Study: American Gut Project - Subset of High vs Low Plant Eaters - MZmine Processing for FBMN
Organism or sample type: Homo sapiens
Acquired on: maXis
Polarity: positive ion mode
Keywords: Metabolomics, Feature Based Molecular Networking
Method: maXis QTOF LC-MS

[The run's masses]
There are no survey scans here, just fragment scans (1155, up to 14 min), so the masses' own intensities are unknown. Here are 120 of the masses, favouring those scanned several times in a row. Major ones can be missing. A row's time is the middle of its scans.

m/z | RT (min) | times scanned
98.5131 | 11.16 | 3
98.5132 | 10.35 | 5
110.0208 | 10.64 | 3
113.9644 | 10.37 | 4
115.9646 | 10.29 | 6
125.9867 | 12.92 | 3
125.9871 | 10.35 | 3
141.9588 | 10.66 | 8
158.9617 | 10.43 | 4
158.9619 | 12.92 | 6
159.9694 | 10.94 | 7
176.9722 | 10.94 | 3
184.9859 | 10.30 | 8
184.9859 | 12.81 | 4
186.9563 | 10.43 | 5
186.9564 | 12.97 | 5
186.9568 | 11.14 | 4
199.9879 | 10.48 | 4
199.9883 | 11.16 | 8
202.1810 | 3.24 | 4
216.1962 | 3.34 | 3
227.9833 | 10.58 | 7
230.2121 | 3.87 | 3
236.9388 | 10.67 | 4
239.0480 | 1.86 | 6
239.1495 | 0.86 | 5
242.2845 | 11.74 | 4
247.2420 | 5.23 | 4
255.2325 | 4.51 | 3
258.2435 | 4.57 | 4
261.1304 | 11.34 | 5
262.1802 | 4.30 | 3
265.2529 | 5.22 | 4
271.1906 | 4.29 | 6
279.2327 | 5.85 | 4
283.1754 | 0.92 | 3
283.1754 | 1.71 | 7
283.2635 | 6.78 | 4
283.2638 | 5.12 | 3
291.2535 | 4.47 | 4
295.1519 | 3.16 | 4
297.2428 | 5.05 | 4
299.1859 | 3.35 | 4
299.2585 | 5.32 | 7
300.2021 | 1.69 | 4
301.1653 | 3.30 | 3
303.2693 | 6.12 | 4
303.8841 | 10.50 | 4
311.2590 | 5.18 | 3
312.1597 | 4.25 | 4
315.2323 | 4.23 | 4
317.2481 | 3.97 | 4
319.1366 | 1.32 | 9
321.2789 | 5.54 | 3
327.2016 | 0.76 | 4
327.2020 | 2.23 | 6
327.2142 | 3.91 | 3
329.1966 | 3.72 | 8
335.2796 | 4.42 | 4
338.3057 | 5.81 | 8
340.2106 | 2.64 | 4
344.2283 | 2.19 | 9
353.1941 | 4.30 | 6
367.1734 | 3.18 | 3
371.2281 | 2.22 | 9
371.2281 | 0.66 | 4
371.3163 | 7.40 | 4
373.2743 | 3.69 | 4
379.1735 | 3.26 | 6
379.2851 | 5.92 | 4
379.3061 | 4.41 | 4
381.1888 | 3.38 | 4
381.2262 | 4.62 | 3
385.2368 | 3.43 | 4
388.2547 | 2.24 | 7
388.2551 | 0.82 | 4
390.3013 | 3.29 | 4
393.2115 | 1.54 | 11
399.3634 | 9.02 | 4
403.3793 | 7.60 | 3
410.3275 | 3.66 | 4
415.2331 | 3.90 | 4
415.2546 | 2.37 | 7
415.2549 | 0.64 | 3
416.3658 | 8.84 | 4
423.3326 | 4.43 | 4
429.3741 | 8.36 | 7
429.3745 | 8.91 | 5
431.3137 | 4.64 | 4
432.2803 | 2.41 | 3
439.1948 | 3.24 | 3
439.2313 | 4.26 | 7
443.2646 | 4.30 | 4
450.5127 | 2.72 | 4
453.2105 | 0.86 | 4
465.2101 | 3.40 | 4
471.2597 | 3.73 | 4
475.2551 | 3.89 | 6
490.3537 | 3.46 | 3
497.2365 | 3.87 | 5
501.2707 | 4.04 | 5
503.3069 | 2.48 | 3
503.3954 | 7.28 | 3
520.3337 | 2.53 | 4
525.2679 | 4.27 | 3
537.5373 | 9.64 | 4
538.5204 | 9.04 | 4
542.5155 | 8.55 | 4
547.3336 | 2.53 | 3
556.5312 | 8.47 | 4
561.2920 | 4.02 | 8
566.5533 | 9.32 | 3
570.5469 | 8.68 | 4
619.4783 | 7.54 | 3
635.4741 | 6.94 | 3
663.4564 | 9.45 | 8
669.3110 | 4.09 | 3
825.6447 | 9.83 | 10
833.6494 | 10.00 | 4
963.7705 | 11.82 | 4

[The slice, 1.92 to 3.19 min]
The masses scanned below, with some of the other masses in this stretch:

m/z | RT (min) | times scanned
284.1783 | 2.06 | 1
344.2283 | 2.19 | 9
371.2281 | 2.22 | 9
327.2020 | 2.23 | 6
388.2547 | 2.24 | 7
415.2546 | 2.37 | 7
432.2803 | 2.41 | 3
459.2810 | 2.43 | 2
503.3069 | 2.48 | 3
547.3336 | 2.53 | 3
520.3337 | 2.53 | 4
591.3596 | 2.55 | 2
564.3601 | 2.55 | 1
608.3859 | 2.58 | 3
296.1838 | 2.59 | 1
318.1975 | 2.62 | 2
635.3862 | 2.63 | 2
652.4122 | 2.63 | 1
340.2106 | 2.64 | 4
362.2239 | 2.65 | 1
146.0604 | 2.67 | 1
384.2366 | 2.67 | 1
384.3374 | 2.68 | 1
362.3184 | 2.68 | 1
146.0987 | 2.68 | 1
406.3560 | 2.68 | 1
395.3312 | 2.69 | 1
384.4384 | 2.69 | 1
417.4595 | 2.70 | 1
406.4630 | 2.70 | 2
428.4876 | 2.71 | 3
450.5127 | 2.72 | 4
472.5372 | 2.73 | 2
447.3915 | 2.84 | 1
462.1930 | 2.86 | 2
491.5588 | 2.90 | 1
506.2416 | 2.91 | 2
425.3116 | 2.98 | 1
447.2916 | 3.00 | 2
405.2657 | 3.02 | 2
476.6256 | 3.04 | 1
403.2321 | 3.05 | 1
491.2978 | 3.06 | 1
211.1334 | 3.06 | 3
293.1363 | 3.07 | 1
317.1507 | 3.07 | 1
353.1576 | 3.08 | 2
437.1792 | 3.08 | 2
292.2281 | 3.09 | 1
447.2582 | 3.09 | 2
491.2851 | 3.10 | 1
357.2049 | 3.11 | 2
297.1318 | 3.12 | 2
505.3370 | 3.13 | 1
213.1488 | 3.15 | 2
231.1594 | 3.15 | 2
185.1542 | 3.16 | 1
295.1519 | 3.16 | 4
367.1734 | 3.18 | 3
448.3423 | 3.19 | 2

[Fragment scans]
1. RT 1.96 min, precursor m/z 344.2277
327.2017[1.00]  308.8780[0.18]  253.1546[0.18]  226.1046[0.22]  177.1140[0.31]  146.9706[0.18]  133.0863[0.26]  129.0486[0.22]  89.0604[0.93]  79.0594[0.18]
[M+NH4]+ of C14H30O8; best candidate, uncertain: heptaethylene glycol, OCCOCCOCCOCCOCCOCCOCCO.

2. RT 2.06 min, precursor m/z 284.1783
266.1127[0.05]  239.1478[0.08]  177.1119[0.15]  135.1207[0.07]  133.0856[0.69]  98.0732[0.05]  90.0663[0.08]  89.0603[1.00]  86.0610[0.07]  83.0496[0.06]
Low-mass fragments fit 86.0610 C4H8NO+, 83.0496 C5H7O+.

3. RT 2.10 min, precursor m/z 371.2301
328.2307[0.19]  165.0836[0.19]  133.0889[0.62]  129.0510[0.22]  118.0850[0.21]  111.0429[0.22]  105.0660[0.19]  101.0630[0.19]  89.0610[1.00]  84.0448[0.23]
Composition C16H35O9+; not identified further. A better scan would help confirm this. Some main peaks are unassigned, so the spectrum may be mixed.

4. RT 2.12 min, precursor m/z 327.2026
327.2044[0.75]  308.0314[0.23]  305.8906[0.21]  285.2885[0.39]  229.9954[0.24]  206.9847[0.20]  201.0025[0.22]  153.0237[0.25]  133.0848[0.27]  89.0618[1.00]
Appears at about the same time as scan 1, and the two masses fit one molecule, C14H30O8, as [M+NH4]+ there and [M+H]+ here. That would make the ion C14H31O8+.

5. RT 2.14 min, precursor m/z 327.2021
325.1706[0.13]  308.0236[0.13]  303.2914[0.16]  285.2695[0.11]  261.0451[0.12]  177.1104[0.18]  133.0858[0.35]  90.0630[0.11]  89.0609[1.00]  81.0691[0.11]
Elutes with scan 1, and the two masses fit one molecule, C14H30O8, as [M+NH4]+ there and [M+H]+ here. [M+H]+ of C14H30O8; best candidate, uncertain: heptaethylene glycol, OCCOCCOCCOCCOCCOCCOCCO.
Structure candidates for C14H30O8 [M+H]+, most likely first: heptaethylene glycol, OCCOCCOCCOCCOCCOCCOCCO 0.65 | not listed 0.35
Peak formulas, by exact mass: 133.0858 = C6H13O3+ | 89.0609 = C4H9O2+

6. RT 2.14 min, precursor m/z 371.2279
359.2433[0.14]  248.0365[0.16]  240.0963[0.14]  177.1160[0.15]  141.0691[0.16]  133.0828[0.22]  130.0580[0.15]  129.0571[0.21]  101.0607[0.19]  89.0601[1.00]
Ion formula probably C16H35O9+. A better scan would help confirm this. Some main peaks are unassigned, so the spectrum may be mixed.

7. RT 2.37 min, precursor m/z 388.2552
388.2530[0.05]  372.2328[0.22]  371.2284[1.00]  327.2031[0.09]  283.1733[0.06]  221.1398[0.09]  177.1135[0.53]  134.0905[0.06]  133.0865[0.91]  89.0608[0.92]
Best structure, with high confidence: Octaethylene glycol, OCCOCCOCCOCCOCCOCCOCCOCCO (C16H34O9, [M+NH4]+). Class: Organooxygen compounds.
Structure candidates for C16H34O9 [M+NH4]+, most likely first: Octaethylene glycol, OCCOCCOCCOCCOCCOCCOCCOCCO 0.90 | not listed 0.10
Peak formulas, by exact mass: 388.2530 = C16H38NO9+ (precursor) | 371.2284 = C16H35O9+ loss of NH3 | 327.2031 = C14H31O8+ from *OCCOCCOCCOCCOCCOCCOCCO | 177.1135 = C8H17O4+ from *CCOCCOCCOCCO | 133.0865 = C6H13O3+ from *CCOCCOCCO | 89.0608 = C4H9O2+ from *CCOCCO

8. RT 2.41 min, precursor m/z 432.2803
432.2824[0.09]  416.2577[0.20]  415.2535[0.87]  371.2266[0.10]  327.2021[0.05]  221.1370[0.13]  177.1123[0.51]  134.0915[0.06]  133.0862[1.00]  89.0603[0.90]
Likely Nonaethylene glycol, OCCOCCOCCOCCOCCOCCOCCOCCOCCO (C18H38O10, [M+NH4]+).
Structure candidates for C18H38O10 [M+NH4]+, most likely first: Nonaethylene glycol, OCCOCCOCCOCCOCCOCCOCCOCCOCCO 0.87 | not listed 0.13
Peak formulas, by exact mass: 432.2824 = C18H42NO10+ (precursor) | 415.2535 = C18H39O10+ loss of NH3 | 327.2021 = C14H31O8+ from *OCCOCCOCCOCCOCCOCCOCCO | 177.1123 = C8H17O4+ from *CCOCCOCCOCCO | 133.0862 = C6H13O3+ from *CCOCCOCCO | 89.0603 = C4H9O2+ from *CCOCCO

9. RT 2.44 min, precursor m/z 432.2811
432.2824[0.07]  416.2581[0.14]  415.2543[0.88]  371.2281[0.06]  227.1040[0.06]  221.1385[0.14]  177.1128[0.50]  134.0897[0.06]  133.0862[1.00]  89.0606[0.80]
Likely Nonaethylene glycol, OCCOCCOCCOCCOCCOCCOCCOCCOCCO (C18H38O10, [M+NH4]+).
Structure candidates for C18H38O10 [M+NH4]+, most likely first: Nonaethylene glycol, OCCOCCOCCOCCOCCOCCOCCOCCOCCO 0.86 | not listed 0.14
Peak formulas, by exact mass: 432.2824 = C18H42NO10+ (precursor) | 415.2543 = C18H39O10+ loss of NH3 | 371.2281 = C16H35O9+ from *OCCOCCOCCOCCOCCOCCOCCOCCO | 221.1385 = C10H21O5+ from *CCOCCOCCOCCOCCO | 177.1128 = C8H17O4+ from *CCOCCOCCOCCO | 133.0862 = C6H13O3+ from *CCOCCOCCO | 89.0606 = C4H9O2+ from *CCOCCO

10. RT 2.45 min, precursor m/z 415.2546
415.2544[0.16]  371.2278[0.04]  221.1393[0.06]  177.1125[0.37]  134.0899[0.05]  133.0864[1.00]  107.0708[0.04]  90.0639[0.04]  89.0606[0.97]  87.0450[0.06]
Appears at about the same time as scan 8, and together they fit one molecule, C18H38O10, as [M+NH4]+ there and [M+H]+ here. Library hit: Nonaethylene glycol; C18H38O10; [M+H]+; OCCOCCOCCOCCOCCOCCOCCOCCOCCO.
Peak formulas, by exact mass: 415.2544 = C18H39O10+ (precursor) | 371.2278 = C16H35O9+ loss of C2H4O | 221.1393 = C10H21O5+ from *CCOCCOCCOCCOCCO | 177.1125 = C8H17O4+ from *CCOCCOCCOCCO | 133.0864 = C6H13O3+ from *CCOCCOCCO | 107.0708 = C4H11O3+ from *OCCOCCO | 89.0606 = C4H9O2+ from *CCOCCO | 87.0450 = C4H7O2+

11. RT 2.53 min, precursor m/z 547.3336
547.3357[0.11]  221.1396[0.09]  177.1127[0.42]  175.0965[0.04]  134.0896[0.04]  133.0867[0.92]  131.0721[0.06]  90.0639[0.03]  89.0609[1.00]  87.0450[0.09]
Likely dodecaethylene glycol, OCCOCCOCCOCCOCCOCCOCCOCCOCCOCCOCCOCCO (C24H50O13, [M+H]+).
Structure candidates for C24H50O13 [M+H]+, most likely first: dodecaethylene glycol, OCCOCCOCCOCCOCCOCCOCCOCCOCCOCCOCCOCCO 0.71 | not listed 0.29
Peak formulas, by exact mass: 547.3357 = C24H51O13+ (precursor) | 221.1396 = C10H21O5+ from *CCOCCOCCOCCOCCO | 177.1127 = C8H17O4+ from *CCOCCOCCOCCO | 133.0867 = C6H13O3+ from *CCOCCOCCO | 89.0609 = C4H9O2+ from *CCOCCO | 87.0450 = C4H7O2+

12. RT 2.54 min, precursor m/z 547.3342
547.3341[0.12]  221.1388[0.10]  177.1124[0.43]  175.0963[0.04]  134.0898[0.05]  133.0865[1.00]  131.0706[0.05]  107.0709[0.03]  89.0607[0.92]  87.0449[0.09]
Likely dodecaethylene glycol, OCCOCCOCCOCCOCCOCCOCCOCCOCCOCCOCCOCCO (C24H50O13, [M+H]+).
Structure candidates for C24H50O13 [M+H]+, most likely first: dodecaethylene glycol, OCCOCCOCCOCCOCCOCCOCCOCCOCCOCCOCCOCCO 0.71 | not listed 0.29
Peak formulas, by exact mass: 547.3341 = C24H51O13+ (precursor) | 221.1388 = C10H21O5+ from *CCOCCOCCOCCOCCO | 177.1124 = C8H17O4+ from *CCOCCOCCOCCO | 175.0963 = C8H15O4+ | 133.0865 = C6H13O3+ from *CCOCCOCCO | 131.0706 = C6H11O3+ | 89.0607 = C4H9O2+ from *CCOCCO | 87.0449 = C4H7O2+

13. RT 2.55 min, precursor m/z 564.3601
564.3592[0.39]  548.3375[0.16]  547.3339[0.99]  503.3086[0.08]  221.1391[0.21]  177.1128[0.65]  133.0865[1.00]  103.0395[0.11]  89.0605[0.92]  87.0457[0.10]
Appears at about the same time as scan 11, and together they fit one molecule, C24H50O13, as [M+H]+ there and [M+NH4]+ here. Tentative: dodecaethylene glycol (C24H50O13, [M+NH4]+), OCCOCCOCCOCCOCCOCCOCCOCCOCCOCCOCCOCCO, or a close isomer.
Peak formulas, by exact mass: 564.3592 = C24H54NO13+ (precursor) | 547.3339 = C24H51O13+ loss of NH3 | 221.1391 = C10H21O5+ | 177.1128 = C8H17O4+ | 133.0865 = C6H13O3+ | 89.0605 = C4H9O2+

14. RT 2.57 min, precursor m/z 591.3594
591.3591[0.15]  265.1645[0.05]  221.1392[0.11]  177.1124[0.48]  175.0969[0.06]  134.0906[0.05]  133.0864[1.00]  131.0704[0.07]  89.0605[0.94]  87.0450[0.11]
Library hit: HO-PEG13-OH; C26H54O14; [M+H]+; O(CCOCCO)CCOCCOCCOCCOCCOCCOCCOCCOCCOCCOCCO. Regioisomers cannot be ruled out by MS2.
Peak formulas, by exact mass: 591.3591 = C26H55O14+ (precursor) | 265.1645 = C12H25O6+ from *CCOCCOCCOCCOCCOCCO | 221.1392 = C10H21O5+ from *CCOCCOCCOCCOCCO | 177.1124 = C8H17O4+ from *CCOCCOCCOCCO | 175.0969 = C8H15O4+ | 133.0864 = C6H13O3+ from *CCOCCOCCO | 131.0704 = C6H11O3+ | 89.0605 = C4H9O2+ from *CCOCCO | 87.0450 = C4H7O2+

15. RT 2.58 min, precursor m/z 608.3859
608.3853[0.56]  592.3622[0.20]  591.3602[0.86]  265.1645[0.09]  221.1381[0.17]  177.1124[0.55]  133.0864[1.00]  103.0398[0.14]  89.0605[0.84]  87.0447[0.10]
Comes out with scan 14, and together they fit one molecule, C26H54O14, as [M+H]+ there and [M+NH4]+ here. Likely HO-PEG13-OH, OCCOCCOCCOCCOCCOCCOCCOCCOCCOCCOCCOCCOCCO (C26H54O14, [M+NH4]+). Class: Organooxygen compounds.
Structure candidates for C26H54O14 [M+NH4]+, most likely first: HO-PEG13-OH, OCCOCCOCCOCCOCCOCCOCCOCCOCCOCCOCCOCCOCCO 0.86 | not listed 0.14
Peak formulas, by exact mass: 608.3853 = C26H58NO14+ (precursor) | 591.3602 = C26H55O14+ loss of NH3 | 265.1645 = C12H25O6+ from *CCOCCOCCOCCOCCOCCO | 221.1381 = C10H21O5+ from *CCOCCOCCOCCOCCO | 177.1124 = C8H17O4+ from *CCOCCOCCOCCO | 133.0864 = C6H13O3+ from *CCOCCOCCO | 103.0398 = C4H7O3+ | 89.0605 = C4H9O2+ from *CCOCCO | 87.0447 = C4H7O2+

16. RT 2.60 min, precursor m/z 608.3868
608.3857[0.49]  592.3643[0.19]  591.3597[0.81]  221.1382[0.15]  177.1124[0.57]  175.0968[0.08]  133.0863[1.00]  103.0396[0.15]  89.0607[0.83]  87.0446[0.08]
Elutes with scan 14, and together they fit one molecule, C26H54O14, as [M+H]+ there and [M+NH4]+ here. Likely HO-PEG13-OH, OCCOCCOCCOCCOCCOCCOCCOCCOCCOCCOCCOCCOCCO (C26H54O14, [M+NH4]+).
Structure candidates for C26H54O14 [M+NH4]+, most likely first: HO-PEG13-OH, OCCOCCOCCOCCOCCOCCOCCOCCOCCOCCOCCOCCOCCO 0.86 | not listed 0.14
Peak formulas, by exact mass: 608.3857 = C26H58NO14+ (precursor) | 591.3597 = C26H55O14+ loss of NH3 | 221.1382 = C10H21O5+ from *CCOCCOCCOCCOCCO | 177.1124 = C8H17O4+ from *CCOCCOCCOCCO | 175.0968 = C8H15O4+ | 133.0863 = C6H13O3+ from *CCOCCOCCO | 103.0396 = C4H7O3+ | 89.0607 = C4H9O2+ from *CCOCCO | 87.0446 = C4H7O2+

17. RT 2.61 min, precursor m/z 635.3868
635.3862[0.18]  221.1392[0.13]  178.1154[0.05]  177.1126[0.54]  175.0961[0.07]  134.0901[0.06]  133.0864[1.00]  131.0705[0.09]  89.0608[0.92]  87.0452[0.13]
Likely HO-PEG14-OH, OCCOCCOCCOCCOCCOCCOCCOCCOCCOCCOCCOCCOCCOCCO (C28H58O15, [M+H]+). Class: Organooxygen compounds.
Structure candidates for C28H58O15 [M+H]+, most likely first: HO-PEG14-OH, OCCOCCOCCOCCOCCOCCOCCOCCOCCOCCOCCOCCOCCOCCO 0.81 | not listed 0.19
Peak formulas, by exact mass: 635.3862 = C28H59O15+ (precursor) | 221.1392 = C10H21O5+ from *CCOCCOCCOCCOCCO | 177.1126 = C8H17O4+ from *CCOCCOCCOCCO | 175.0961 = C8H15O4+ | 133.0864 = C6H13O3+ from *CCOCCOCCO | 131.0705 = C6H11O3+ | 89.0608 = C4H9O2+ from *CCOCCO | 87.0452 = C4H7O2+

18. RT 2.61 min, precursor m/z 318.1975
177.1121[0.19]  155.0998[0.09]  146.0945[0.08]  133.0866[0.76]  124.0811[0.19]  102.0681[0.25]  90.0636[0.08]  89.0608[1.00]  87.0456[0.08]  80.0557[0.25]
Low-mass fragments fit 89.0608 C4H9O2+.

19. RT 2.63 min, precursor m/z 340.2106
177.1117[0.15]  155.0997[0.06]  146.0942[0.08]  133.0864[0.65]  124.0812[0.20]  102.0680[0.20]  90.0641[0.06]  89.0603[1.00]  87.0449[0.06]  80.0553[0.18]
Low-mass fragments fit 133.0864 C6H13O3+, 89.0603 C4H9O2+, 87.0449 C4H7O2+. Candidate ion formulas, none certain: C18H30NO5+ 0.12.

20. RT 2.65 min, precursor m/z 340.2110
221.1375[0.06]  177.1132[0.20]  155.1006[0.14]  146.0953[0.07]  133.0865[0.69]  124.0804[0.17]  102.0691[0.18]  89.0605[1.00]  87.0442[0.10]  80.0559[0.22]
Low-mass fragments fit 133.0865 C6H13O3+, 89.0605 C4H9O2+, 87.0442 C4H7O2+. Candidate ion formulas, none certain: C18H30NO5+ 0.18.

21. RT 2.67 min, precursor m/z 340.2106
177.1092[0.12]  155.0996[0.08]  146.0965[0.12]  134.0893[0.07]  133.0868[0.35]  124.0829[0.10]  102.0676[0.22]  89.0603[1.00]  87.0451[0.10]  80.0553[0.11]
Low-mass fragments fit 146.0965 C10H12N+, 133.0868 C6H13O3+, 89.0603 C4H9O2+, 87.0451 C4H7O2+.

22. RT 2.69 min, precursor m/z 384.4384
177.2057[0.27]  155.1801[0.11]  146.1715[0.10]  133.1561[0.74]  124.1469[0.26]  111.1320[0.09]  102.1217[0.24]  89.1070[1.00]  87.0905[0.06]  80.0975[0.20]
Low-mass fragments fit 155.1801 C11H23+, 89.1070 C4H13N2+.

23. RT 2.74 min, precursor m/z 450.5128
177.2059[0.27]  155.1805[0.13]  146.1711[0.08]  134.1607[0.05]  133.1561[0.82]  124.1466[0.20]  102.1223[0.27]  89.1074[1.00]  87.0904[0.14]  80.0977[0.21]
Low-mass fragments fit 155.1805 C11H23+, 89.1074 C4H13N2+.

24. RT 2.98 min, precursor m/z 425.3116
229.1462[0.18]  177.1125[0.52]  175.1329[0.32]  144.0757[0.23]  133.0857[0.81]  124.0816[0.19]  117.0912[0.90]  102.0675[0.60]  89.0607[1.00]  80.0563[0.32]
Ion formula probably C21H45O8+.
Peak formulas, by exact mass: 177.1125 = C8H17O4+ | 175.1329 = C9H19O3+ | 133.0857 = C6H13O3+ | 117.0912 = C6H13O2+ | 89.0607 = C4H9O2+

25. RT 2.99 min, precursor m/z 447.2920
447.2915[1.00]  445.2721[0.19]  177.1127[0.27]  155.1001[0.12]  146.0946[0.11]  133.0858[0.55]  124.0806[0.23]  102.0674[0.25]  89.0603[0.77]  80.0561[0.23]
Low-mass fragments fit 89.0603 C4H9O2+.

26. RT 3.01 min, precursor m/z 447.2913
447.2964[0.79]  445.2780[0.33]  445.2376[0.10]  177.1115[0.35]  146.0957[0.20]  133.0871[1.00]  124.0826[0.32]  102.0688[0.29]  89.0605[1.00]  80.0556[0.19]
Ion formula probably C21H44NaO8+. This ion alone may not settle the call.
Peak formulas, by exact mass: 447.2964 = C21H44NaO8+ (precursor) | 133.0871 = C6H13O3+ | 89.0605 = C4H9O2+

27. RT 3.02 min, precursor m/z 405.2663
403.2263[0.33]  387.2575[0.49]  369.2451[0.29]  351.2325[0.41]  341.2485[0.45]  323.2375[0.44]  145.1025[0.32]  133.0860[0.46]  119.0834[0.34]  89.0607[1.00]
Ion formula probably C24H37O5+. A better scan would help confirm this.

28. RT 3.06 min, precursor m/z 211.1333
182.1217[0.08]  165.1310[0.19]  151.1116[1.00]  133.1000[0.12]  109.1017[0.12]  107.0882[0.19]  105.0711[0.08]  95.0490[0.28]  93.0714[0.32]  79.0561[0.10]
Composition C12H19O3+; not identified further. A better scan would help confirm this.
Structure candidates for C12H18O3 [M+H]+, most likely first: Jasmonic acid, CCC=CCC1C(=O)CCC1CC(=O)O 0.19 | CC1CC2=C(C1)C(CC(=O)O)OC(C)C2 0.03 | not listed 0.78
Peak formulas, by exact mass: 151.1116 = C10H15O+ loss of C2H4O2 | 109.1017 = C8H13+ | 105.0711 = C8H9+ | 95.0490 = C6H7O+

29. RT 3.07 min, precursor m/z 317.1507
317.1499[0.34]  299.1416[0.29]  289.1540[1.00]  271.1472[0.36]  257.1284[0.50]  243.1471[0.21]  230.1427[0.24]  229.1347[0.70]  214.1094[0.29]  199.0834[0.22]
Ion formula probably C17H21N2O4+.

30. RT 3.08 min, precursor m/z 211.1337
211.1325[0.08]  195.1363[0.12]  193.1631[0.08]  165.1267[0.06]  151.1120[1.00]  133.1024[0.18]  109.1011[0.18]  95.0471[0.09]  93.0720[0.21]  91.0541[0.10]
Composition C12H19O3+; not identified further. A better scan would help confirm this.
Structure candidates for C12H18O3 [M+H]+, most likely first: Jasmonic acid, CCC=CCC1C(=O)CCC1CC(=O)O 0.19 | CC1CC2=C(C1)C(CC(=O)O)OC(C)C2 0.03 | not listed 0.78
Peak formulas, by exact mass: 211.1325 = C12H19O3+ (precursor) | 151.1120 = C10H15O+ loss of C2H4O2 | 133.1024 = C10H13+ loss of C2H6O3 | 109.1011 = C8H13+ | 91.0541 = C7H7+

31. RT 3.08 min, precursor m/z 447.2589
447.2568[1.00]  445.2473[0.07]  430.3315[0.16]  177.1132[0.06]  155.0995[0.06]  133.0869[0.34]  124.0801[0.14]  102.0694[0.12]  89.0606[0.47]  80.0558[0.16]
Low-mass fragments fit 133.0869 C6H13O3+, 89.0606 C4H9O2+.

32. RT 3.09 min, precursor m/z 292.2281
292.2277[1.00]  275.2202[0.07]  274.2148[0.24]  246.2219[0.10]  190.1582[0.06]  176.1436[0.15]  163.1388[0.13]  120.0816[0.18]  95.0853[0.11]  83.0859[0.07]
Composition C18H30NO2+; not identified further.

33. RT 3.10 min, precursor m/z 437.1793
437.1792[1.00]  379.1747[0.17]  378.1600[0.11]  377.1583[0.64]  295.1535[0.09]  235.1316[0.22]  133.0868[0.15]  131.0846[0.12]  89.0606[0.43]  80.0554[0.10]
Ion formula probably C20H30NaO9+.
Peak formulas, by exact mass: 437.1792 = C20H30NaO9+ (precursor) | 377.1583 = C18H26NaO7+ loss of C2H4O2 | 295.1535 = C14H24NaO5+ | 235.1316 = C12H20NaO3+ | 133.0868 = C6H13O3+ | 89.0606 = C4H9O2+

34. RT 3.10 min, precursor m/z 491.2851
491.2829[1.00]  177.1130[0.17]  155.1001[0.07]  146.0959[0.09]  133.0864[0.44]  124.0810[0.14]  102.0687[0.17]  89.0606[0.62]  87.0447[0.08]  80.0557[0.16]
Ion formula probably C22H44NaO10+. This ion alone may not settle the call.
Peak formulas, by exact mass: 491.2829 = C22H44NaO10+ (precursor) | 177.1130 = C8H17O4+ | 133.0864 = C6H13O3+ | 89.0606 = C4H9O2+ | 87.0447 = C4H7O2+

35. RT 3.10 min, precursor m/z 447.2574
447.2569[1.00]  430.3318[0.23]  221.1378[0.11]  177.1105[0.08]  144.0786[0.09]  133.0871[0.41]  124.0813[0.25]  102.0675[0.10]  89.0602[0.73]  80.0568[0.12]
Low-mass fragments fit 133.0871 C6H13O3+, 89.0602 C4H9O2+.

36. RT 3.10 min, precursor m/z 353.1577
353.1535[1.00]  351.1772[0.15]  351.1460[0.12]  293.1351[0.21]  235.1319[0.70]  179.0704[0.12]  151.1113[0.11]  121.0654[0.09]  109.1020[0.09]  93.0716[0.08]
Low-mass fragments fit 121.0654 C8H9O+, 109.1020 C8H13+.

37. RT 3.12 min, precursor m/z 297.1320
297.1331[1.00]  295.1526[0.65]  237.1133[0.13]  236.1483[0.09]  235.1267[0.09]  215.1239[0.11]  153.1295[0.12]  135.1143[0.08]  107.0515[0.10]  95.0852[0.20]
Composition C13H22NaO6+; not identified further. A better scan would help confirm this.

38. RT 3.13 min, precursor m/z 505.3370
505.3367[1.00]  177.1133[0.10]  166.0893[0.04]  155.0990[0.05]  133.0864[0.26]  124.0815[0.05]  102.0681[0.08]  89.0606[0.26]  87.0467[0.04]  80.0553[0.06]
Low-mass fragments fit 133.0864 C6H13O3+, 89.0606 C4H9O2+.

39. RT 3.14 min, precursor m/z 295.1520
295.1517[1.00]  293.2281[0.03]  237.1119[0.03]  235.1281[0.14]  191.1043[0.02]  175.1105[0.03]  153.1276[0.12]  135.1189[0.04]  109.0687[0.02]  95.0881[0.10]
Ion formula probably C14H24NaO5+.

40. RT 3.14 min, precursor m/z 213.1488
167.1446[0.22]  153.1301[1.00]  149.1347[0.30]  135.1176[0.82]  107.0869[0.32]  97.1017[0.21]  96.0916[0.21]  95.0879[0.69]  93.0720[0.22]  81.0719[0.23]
Composition C12H21O3+; not identified further. This ion alone may not settle the call. Some main peaks are unassigned, so the spectrum may be mixed.

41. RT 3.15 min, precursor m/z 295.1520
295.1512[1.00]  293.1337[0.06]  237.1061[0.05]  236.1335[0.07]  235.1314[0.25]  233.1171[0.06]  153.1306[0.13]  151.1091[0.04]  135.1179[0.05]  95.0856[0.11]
Composition C14H24NaO5+; not identified further. A better scan would help confirm this.
Peak formulas, by exact mass: 295.1512 = C14H24NaO5+ (precursor) | 235.1314 = C12H20NaO3+ loss of C2H4O2 | 151.1091 = C8H16NaO+ | 135.1179 = C10H15+ | 95.0856 = C7H11+

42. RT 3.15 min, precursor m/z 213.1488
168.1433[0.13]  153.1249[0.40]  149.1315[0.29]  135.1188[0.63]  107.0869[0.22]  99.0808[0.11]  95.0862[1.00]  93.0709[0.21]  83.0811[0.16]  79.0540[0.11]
Composition C12H21O3+; not identified further. This ion alone may not settle the call.

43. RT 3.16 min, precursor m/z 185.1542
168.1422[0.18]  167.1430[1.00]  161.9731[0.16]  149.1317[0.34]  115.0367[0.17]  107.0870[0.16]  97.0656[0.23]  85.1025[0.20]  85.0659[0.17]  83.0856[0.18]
Tentatively gamma-Undecalactone, CCCCCCCC1CCC(=O)O1 or a related isomer (C11H20O2, [M+H]+).

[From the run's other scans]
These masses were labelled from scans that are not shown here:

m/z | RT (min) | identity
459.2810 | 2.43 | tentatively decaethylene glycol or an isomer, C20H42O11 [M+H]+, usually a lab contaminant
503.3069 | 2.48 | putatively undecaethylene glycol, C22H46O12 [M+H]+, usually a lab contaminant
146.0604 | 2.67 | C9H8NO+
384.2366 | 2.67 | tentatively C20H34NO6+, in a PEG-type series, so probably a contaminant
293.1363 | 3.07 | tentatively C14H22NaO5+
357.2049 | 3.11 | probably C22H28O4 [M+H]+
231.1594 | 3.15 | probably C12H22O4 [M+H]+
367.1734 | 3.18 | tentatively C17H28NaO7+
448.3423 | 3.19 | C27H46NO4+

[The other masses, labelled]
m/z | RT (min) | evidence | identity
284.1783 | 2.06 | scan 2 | unknown
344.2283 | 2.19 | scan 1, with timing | probably [M+NH4]+ of the molecule that gives 327.2020 (tentatively heptaethylene glycol), usually a lab contaminant
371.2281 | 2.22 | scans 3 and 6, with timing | probably [M+H]+ of the molecule that gives 388.2547 (Octaethylene glycol), usually a lab contaminant
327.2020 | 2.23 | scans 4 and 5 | tentatively heptaethylene glycol, C14H30O8 [M+H]+, usually a lab contaminant
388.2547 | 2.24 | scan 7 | Octaethylene glycol, C16H34O9 [M+NH4]+, usually a lab contaminant
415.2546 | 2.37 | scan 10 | putatively Nonaethylene glycol, C18H38O10 [M+H]+, usually a lab contaminant
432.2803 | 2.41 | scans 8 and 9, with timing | probably [M+NH4]+ of the molecule that gives 415.2546 (putatively Nonaethylene glycol), usually a lab contaminant
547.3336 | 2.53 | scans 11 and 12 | likely dodecaethylene glycol, C24H50O13 [M+H]+, usually a lab contaminant
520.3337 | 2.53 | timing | probably [M+NH4]+ of the molecule that gives 503.3069 (putatively undecaethylene glycol), usually a lab contaminant
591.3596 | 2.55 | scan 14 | putatively HO-PEG13-OH, C26H54O14 [M+H]+, usually a lab contaminant
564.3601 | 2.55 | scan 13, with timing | probably [M+NH4]+ of the molecule that gives 547.3336 (likely dodecaethylene glycol), usually a lab contaminant
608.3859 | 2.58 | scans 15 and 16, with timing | probably [M+NH4]+ of the molecule that gives 591.3596 (putatively HO-PEG13-OH), usually a lab contaminant
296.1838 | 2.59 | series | probably an ethoxylated polymer, in a series with steps of C2H4O
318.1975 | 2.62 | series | probably an ethoxylated polymer, in a series with steps of C2H4O
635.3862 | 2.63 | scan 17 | likely HO-PEG14-OH, C28H58O15 [M+H]+, usually a lab contaminant
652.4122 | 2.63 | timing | probably [M+NH4]+ of the molecule that gives 635.3862 (likely HO-PEG14-OH), usually a lab contaminant
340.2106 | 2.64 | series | probably an ethoxylated polymer, in a series with steps of C2H4O
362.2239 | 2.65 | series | probably an ethoxylated polymer, in a series with steps of C2H4O
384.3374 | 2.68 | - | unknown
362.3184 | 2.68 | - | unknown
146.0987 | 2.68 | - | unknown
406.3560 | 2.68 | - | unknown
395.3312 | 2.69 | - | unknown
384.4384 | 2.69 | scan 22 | unknown
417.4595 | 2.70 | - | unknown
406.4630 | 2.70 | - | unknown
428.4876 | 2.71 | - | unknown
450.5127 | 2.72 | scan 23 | unknown
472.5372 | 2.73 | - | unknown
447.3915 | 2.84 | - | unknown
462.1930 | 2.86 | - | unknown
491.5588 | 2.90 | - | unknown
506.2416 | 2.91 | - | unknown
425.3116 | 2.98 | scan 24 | tentatively C21H45O8+
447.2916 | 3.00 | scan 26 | tentatively C21H44NaO8+
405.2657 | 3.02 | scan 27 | tentatively C24H37O5+
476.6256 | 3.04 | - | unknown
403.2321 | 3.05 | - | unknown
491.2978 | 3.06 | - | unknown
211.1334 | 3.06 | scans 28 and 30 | probably C12H19O3+
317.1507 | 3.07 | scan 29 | tentatively C17H21N2O4+
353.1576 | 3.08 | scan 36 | unknown
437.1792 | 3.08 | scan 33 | tentatively C20H30NaO9+
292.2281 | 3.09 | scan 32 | probably C18H30NO2+
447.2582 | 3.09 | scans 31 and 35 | unknown
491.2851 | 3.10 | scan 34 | tentatively C22H44NaO10+
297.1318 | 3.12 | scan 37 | probably C13H22NaO6+
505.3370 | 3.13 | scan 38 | unknown
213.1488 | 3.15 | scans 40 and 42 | probably C12H21O3+ (the spectrum may be mixed)
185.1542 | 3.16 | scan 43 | tentatively gamma-Undecalactone or an isomer, C11H20O2 [M+H]+
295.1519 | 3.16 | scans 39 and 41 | tentatively C14H24NaO5+

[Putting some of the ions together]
- At 2.23 min, 2 masses probably come from one molecule, tentatively heptaethylene glycol (C14H30O8), usually a lab contaminant: 327.2020 [M+H]+ and 344.2283 [M+NH4]+.
- At 2.24 min, 2 masses probably come from one molecule, Octaethylene glycol (C16H34O9), usually a lab contaminant: 388.2547 [M+NH4]+ and 371.2281 [M+H]+.
- At 2.37 min, 2 masses probably come from one molecule, putatively Nonaethylene glycol (C18H38O10), usually a lab contaminant: 415.2546 [M+H]+ and 432.2803 [M+NH4]+.
- At 2.48 min, 2 masses probably come from one molecule, putatively undecaethylene glycol (C22H46O12), usually a lab contaminant: 503.3069 [M+H]+ and 520.3337 [M+NH4]+.
- At 2.53 min, 2 masses probably come from one molecule, likely dodecaethylene glycol (C24H50O13), usually a lab contaminant: 547.3336 [M+H]+ and 564.3601 [M+NH4]+.
- At 2.55 min, 2 masses probably come from one molecule, putatively HO-PEG13-OH (C26H54O14), usually a lab contaminant: 591.3596 [M+H]+ and 608.3859 [M+NH4]+.
- At 2.63 min, 2 masses probably come from one molecule, likely HO-PEG14-OH (C28H58O15), usually a lab contaminant: 635.3862 [M+H]+ and 652.4122 [M+NH4]+.